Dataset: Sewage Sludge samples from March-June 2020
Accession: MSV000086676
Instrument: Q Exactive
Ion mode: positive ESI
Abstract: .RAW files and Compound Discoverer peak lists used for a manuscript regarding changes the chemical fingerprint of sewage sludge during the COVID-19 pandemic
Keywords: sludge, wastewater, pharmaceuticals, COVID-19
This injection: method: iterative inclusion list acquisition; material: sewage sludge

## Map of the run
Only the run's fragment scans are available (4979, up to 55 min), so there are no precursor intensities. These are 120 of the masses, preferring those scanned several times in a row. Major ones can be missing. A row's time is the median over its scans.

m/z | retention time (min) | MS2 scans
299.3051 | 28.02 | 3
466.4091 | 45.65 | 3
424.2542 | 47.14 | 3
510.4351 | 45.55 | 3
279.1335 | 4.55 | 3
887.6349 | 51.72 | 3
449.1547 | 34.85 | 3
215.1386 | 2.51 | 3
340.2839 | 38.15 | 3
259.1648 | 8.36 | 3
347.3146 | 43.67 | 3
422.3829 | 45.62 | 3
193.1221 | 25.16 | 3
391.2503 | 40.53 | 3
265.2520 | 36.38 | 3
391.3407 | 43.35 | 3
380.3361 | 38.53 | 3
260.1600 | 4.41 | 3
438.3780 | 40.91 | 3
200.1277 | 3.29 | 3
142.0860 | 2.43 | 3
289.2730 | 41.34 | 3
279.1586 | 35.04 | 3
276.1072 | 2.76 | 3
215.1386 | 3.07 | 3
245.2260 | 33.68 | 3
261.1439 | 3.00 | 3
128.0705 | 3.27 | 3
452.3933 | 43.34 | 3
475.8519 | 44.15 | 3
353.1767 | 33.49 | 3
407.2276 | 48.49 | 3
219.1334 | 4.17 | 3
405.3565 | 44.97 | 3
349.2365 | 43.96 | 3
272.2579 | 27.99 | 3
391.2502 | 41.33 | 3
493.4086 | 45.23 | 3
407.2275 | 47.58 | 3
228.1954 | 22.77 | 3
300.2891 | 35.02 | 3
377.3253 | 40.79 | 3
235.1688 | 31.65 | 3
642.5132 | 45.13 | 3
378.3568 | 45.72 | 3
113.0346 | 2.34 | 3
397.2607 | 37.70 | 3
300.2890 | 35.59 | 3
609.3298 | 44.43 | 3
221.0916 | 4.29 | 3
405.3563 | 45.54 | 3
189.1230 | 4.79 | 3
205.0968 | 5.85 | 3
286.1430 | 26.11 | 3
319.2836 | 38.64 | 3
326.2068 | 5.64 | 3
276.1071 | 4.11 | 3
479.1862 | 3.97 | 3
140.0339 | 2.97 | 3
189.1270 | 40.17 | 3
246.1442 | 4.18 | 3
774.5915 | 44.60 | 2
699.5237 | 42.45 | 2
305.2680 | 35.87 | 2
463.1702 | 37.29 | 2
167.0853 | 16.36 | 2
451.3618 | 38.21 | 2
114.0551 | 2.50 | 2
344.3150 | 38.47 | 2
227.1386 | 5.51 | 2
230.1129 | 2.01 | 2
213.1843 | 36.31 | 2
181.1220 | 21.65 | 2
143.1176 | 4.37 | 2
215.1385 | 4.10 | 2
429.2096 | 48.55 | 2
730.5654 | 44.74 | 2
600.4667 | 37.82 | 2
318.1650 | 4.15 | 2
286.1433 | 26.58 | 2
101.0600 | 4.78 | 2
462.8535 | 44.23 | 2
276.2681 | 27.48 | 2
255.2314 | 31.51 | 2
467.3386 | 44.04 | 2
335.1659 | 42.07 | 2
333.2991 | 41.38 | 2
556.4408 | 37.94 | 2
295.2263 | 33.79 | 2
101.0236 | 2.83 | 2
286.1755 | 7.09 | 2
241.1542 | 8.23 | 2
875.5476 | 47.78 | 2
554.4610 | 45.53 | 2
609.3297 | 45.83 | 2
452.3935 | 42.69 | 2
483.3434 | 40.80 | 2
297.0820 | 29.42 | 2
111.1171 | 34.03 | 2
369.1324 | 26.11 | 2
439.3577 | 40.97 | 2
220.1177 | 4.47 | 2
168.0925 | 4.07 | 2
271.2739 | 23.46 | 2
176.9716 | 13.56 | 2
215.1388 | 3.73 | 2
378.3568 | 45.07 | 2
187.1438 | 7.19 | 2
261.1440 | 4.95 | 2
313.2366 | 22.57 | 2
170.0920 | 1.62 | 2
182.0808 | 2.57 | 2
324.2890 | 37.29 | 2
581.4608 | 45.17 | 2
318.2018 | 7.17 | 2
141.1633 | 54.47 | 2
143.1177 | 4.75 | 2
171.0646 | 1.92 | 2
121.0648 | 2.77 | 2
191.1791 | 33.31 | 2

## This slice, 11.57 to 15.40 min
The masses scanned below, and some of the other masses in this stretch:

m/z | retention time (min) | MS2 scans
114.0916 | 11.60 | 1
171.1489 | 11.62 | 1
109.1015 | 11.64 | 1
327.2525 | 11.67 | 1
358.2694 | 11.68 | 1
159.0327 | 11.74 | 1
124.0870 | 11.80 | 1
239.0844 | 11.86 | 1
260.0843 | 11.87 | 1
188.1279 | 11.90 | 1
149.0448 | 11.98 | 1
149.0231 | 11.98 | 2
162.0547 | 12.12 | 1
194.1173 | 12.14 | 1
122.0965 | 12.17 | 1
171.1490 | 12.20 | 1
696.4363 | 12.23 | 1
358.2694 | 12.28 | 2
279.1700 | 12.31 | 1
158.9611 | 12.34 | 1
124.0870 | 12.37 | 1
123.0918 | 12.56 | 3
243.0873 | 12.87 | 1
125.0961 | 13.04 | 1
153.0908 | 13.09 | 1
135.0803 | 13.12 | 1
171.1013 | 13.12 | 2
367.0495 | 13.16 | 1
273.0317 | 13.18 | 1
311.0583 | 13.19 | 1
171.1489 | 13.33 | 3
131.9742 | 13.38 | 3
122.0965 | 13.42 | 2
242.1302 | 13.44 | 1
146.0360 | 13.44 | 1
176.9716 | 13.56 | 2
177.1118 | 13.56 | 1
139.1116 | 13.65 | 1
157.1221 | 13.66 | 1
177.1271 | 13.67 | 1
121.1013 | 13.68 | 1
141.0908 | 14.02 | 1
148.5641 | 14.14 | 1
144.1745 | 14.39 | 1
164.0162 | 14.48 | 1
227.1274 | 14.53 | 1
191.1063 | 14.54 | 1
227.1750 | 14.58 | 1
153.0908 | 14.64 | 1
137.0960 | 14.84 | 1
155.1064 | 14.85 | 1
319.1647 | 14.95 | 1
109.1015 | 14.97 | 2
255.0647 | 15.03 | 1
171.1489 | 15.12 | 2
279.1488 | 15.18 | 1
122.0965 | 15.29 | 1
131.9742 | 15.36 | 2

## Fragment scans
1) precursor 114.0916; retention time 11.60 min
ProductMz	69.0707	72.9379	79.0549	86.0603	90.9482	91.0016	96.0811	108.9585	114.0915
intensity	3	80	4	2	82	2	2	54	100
Best ion formula, uncertain: C6H12NO+. Some main peaks are unassigned, so the spectrum may be mixed.

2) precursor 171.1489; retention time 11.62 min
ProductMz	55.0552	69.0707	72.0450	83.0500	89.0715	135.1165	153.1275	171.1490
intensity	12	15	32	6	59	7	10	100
Tentatively 3-Cyclohexyl-1,1-dimethylurea, CN(C)C(=O)NC1CCCCC1 (C9H18N2O, [M+H]+). (p = 0.60).
Possible structures for C9H18N2O [M+H]+ (probability): 3-Cyclohexyl-1,1-dimethylurea, CN(C)C(=O)NC1CCCCC1, p=0.60; something else, p=0.40
Peak formulas, by exact mass: 171.1490 = C9H19N2O+ precursor; 89.0715 = C3H9N2O+; 83.0500 = C5H7O+; 72.0450 = C3H6NO+; 69.0707 = C5H9+; 55.0552 = C4H7+

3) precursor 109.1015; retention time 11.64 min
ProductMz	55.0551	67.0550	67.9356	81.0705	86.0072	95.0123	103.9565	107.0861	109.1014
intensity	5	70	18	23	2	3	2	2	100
Losses from the precursor: C2H4 to 81.0705, C3H6 to 67.0550. Fragments with one fitting formula: 81.0705 C6H9+. No confident formula. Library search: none.

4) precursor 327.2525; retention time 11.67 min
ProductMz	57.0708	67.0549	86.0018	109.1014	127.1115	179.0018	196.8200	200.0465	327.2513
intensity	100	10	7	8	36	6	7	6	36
Best ion formula, uncertain: C19H35O4+.
Peak formulas, by exact mass: 327.2513 = C19H35O4+ precursor; 127.1115 = C8H15O+; 109.1014 = C8H13+; 67.0549 = C5H7+; 57.0708 = C4H9+

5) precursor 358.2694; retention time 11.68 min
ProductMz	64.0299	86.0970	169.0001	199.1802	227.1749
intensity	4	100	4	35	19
Likely formula C18H35N3O4 ([M+H]+, ion C18H36N3O4+). (p = 0.98).
Possible structures for C18H35N3O4 [M+H]+ (probability): Leu-leu-leu, CC(C)CC(N)C(=O)NC(CC(C)C)C(=O)NC(CC(C)C)C(=O)O, p=0.15; Ile-Ile-Ile, CCC(C)C(N)C(=O)NC(C(=O)NC(C(=O)O)C(C)CC)C(C)CC, p=0.04; something else, p=0.81
Peak formulas, by exact mass: 199.1802 = C11H23N2O+; 86.0970 = C5H12N+

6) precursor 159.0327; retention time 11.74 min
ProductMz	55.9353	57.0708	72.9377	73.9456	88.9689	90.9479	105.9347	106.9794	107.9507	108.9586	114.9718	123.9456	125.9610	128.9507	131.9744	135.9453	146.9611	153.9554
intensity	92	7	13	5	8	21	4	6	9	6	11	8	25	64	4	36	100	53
Likely inorganic or metal-containing ion. (p = 0.80)

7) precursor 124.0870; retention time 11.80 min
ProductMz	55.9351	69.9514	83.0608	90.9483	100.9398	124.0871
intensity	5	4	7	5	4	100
Best ion formula, uncertain: C6H10N3+. This scan alone may not settle the call.

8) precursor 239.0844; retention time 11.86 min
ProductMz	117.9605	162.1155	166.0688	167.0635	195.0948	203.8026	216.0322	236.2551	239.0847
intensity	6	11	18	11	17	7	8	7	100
Composition C11H15N2O2S+; not identified further. This scan alone may not settle the call. (p = 0.94).
Peak formulas, by exact mass: 239.0847 = C11H15N2O2S+ precursor; 195.0948 = C10H15N2S+; 167.0635 = C8H11N2S+; 166.0688 = C9H12NS+; 162.1155 = C10H14N2+•

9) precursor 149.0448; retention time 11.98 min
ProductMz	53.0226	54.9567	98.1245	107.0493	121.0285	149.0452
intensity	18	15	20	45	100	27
Best ion formula, uncertain: C6H13S2+. This scan alone may not settle the call.

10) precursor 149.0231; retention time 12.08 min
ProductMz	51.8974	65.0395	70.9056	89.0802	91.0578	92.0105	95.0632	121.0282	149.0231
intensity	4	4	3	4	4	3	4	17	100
Composition C8H5O3+; not identified further.

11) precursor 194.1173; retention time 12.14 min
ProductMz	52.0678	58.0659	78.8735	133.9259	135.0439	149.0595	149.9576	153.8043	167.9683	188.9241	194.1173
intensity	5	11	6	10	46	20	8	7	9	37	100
Composition C11H16NO2+; not identified further.

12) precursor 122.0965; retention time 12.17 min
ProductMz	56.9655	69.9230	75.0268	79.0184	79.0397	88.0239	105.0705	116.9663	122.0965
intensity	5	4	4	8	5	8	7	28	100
Best ion formula, uncertain: C8H12N+. This scan alone may not settle the call.

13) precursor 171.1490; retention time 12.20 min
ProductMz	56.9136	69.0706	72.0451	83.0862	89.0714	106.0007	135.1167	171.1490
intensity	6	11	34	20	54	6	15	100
Tentatively 3-Cyclohexyl-1,1-dimethylurea, CN(C)C(=O)NC1CCCCC1 (C9H18N2O, [M+H]+). (p = 0.60).
Possible structures for C9H18N2O [M+H]+ (probability): 3-Cyclohexyl-1,1-dimethylurea, CN(C)C(=O)NC1CCCCC1, p=0.60; something else, p=0.40
Peak formulas, by exact mass: 171.1490 = C9H19N2O+ precursor; 89.0714 = C3H9N2O+; 83.0862 = C6H11+; 72.0451 = C3H6NO+; 69.0706 = C5H9+

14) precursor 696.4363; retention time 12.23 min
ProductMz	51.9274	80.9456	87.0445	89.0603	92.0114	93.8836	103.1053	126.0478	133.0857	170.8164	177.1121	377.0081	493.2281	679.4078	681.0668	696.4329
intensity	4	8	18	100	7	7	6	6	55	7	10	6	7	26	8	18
[M+NH4]+ of C30H62O16, probably HO-PEG15-OH, OCCOCCOCCOCCOCCOCCOCCOCCOCCOCCOCCOCCOCCOCCOCCO. (p = 0.85). Class: Organooxygen compounds.
Possible structures for C30H62O16 [M+NH4]+ (probability): HO-PEG15-OH, OCCOCCOCCOCCOCCOCCOCCOCCOCCOCCOCCOCCOCCOCCOCCO, p=0.85; something else, p=0.15
Peak formulas, by exact mass: 696.4329 = C30H66NO16+ precursor; 177.1121 = C8H17O4+ (piece *CCOCCOCCOCCO); 133.0857 = C6H13O3+ (piece *CCOCCOCCO); 89.0603 = C4H9O2+ (piece *CCOCCO); 87.0445 = C4H7O2+

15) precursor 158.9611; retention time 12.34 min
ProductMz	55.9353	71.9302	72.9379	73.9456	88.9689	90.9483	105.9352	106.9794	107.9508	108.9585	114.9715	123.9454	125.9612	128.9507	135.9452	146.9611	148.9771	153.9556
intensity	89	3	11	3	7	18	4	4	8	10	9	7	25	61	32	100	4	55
Likely inorganic or metal-containing ion. (p = 0.80)

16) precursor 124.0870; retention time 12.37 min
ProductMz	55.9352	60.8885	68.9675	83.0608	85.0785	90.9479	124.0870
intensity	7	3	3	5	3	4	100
Likely inorganic or metal-containing ion. This scan alone may not settle the call. (p = 0.78)

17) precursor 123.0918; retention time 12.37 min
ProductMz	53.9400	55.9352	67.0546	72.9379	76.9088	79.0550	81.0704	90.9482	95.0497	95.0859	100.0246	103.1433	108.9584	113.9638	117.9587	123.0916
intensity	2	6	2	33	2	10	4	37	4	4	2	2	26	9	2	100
Best ion formula, uncertain: C7H11N2+. The call may need more than this one scan.

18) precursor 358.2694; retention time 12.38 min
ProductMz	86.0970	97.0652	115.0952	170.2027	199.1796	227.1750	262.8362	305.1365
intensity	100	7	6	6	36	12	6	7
Likely formula C18H35N3O4 ([M+H]+, ion C18H36N3O4+). (p = 0.96).
Possible structures for C18H35N3O4 [M+H]+ (probability): Leu-leu-leu, CC(C)CC(N)C(=O)NC(CC(C)C)C(=O)NC(CC(C)C)C(=O)O, p=0.15; Ile-Ile-Ile, CCC(C)C(N)C(=O)NC(C(=O)NC(C(=O)O)C(C)CC)C(C)CC, p=0.04; something else, p=0.81
Peak formulas, by exact mass: 97.0652 = C6H9O+; 86.0970 = C5H12N+

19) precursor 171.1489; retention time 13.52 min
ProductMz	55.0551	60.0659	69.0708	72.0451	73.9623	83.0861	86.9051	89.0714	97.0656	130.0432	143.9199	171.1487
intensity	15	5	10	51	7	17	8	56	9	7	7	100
Likely formula C9H18N2O ([M+H]+, ion C9H19N2O+). (p = 0.87).
Possible structures for C9H18N2O [M+H]+ (probability): 3-Cyclohexyl-1,1-dimethylurea, CN(C)C(=O)NC1CCCCC1, p=0.27; something else, p=0.73
Peak formulas, by exact mass: 171.1487 = C9H19N2O+ precursor; 97.0656 = C6H9O+; 89.0714 = C3H9N2O+; 83.0861 = C6H11+; 72.0451 = C3H6NO+; 69.0708 = C5H9+; 55.0551 = C4H7+

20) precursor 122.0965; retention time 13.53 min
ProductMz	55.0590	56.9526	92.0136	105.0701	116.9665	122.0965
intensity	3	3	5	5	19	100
Composition C8H12N+; not identified further. This scan alone may not settle the call.

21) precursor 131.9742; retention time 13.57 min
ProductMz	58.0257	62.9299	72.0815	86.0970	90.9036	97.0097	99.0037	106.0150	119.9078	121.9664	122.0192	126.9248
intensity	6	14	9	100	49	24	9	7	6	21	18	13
Likely inorganic or metal-containing ion. This scan alone may not settle the call. (p = 0.63)

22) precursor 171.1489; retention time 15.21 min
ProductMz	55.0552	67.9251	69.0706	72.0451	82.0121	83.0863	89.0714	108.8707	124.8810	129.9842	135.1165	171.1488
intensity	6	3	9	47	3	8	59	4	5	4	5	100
Likely formula C9H18N2O ([M+H]+, ion C9H19N2O+). (p = 0.88).
Possible structures for C9H18N2O [M+H]+ (probability): 3-Cyclohexyl-1,1-dimethylurea, CN(C)C(=O)NC1CCCCC1, p=0.27; something else, p=0.73
Peak formulas, by exact mass: 171.1488 = C9H19N2O+ precursor; 89.0714 = C3H9N2O+; 83.0863 = C6H11+; 72.0451 = C3H6NO+; 69.0706 = C5H9+; 55.0552 = C4H7+

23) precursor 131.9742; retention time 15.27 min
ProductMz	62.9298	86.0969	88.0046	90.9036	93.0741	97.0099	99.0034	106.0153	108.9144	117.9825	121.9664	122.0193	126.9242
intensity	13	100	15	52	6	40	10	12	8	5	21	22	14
Likely inorganic or metal-containing ion. This scan alone may not settle the call. (p = 0.70)

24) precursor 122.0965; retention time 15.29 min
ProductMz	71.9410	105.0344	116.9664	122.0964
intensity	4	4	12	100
Best ion formula, uncertain: C8H12N+. This scan alone may not settle the call.

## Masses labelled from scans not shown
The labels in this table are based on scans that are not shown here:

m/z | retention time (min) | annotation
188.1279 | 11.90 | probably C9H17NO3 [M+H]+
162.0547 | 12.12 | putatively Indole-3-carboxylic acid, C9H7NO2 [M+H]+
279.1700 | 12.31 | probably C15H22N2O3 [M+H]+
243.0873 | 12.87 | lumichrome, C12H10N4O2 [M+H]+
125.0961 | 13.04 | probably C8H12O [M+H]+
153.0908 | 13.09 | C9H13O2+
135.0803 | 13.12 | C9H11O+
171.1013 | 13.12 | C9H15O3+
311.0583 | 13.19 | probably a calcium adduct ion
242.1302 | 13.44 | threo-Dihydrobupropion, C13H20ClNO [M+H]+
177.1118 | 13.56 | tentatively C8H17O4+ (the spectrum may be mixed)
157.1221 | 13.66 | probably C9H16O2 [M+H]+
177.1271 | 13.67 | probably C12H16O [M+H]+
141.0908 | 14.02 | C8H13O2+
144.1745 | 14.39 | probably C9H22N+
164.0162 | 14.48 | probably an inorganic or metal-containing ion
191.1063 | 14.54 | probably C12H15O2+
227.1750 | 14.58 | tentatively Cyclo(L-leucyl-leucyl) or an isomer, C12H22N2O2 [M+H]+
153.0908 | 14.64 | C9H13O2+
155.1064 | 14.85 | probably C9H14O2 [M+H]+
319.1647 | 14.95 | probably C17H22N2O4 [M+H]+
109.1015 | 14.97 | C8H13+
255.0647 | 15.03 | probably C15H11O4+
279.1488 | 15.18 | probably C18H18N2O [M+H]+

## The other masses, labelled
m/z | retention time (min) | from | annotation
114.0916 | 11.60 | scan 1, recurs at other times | tentatively C6H12NO+ (the spectrum may be mixed) (perhaps background, or a peak's tail)
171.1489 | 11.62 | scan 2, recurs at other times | tentatively 3-Cyclohexyl-1,1-dimethylurea, C9H18N2O [M+H]+ (perhaps background, or a peak's tail)
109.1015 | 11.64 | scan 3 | unassigned
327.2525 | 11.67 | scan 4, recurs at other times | tentatively C19H35O4+ (perhaps background, or a peak's tail)
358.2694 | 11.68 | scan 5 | probably C18H35N3O4 [M+H]+
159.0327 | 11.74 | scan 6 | probably an inorganic or metal-containing ion
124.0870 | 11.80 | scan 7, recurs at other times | tentatively C6H10N3+ (perhaps background, or a peak's tail)
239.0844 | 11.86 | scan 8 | probably C11H15N2O2S+
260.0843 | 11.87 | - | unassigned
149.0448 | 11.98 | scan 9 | tentatively C6H13S2+
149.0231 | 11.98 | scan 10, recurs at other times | probably C8H5O3+ (perhaps background, or a peak's tail)
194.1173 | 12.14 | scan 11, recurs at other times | probably C11H16NO2+ (perhaps background, or a peak's tail)
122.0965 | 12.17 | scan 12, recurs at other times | tentatively C8H12N+ (perhaps background, or a peak's tail)
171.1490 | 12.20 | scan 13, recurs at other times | tentatively 3-Cyclohexyl-1,1-dimethylurea, C9H18N2O [M+H]+ (perhaps background, or a peak's tail)
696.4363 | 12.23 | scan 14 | likely HO-PEG15-OH, C30H62O16 [M+NH4]+, usually a lab contaminant
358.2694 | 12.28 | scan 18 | probably C18H35N3O4 [M+H]+
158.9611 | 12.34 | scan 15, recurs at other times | probably an inorganic or metal-containing ion (perhaps background, or a peak's tail)
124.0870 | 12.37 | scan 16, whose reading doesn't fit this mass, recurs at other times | unassigned (perhaps background, or a peak's tail)
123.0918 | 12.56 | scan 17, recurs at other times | tentatively C7H11N2+ (perhaps background, or a peak's tail)
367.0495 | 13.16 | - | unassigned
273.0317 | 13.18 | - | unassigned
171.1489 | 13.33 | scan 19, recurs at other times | probably C9H18N2O [M+H]+ (perhaps background, or a peak's tail)
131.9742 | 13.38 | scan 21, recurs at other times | probably an inorganic or metal-containing ion (perhaps background, or a peak's tail)
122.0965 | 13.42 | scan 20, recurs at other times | probably C8H12N+ (perhaps background, or a peak's tail)
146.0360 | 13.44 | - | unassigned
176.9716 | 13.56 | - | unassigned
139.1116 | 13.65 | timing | probably [M+H-H2O]+ of the molecule that gives 157.1221 (C9H16O2)
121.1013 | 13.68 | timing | probably [M+H-2H2O]+ of the molecule that gives 157.1221 (C9H16O2)
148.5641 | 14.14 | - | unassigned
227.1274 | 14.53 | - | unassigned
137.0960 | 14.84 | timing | probably [M+H-H2O]+ of the molecule that gives 155.1064 (C9H14O2)
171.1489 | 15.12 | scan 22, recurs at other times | probably C9H18N2O [M+H]+ (perhaps background, or a peak's tail)
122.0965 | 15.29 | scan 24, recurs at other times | tentatively C8H12N+ (perhaps background, or a peak's tail)
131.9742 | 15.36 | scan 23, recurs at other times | probably an inorganic or metal-containing ion (perhaps background, or a peak's tail)

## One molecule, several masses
- At 13.66 min, 3 masses probably come from one molecule, C9H16O2: 157.1221 [M+H]+, 139.1116 [M+H-H2O]+ and 121.1013 [M+H-2H2O]+.
- At 14.85 min, 2 masses probably come from one molecule, C9H14O2: 155.1064 [M+H]+ and 137.0960 [M+H-H2O]+.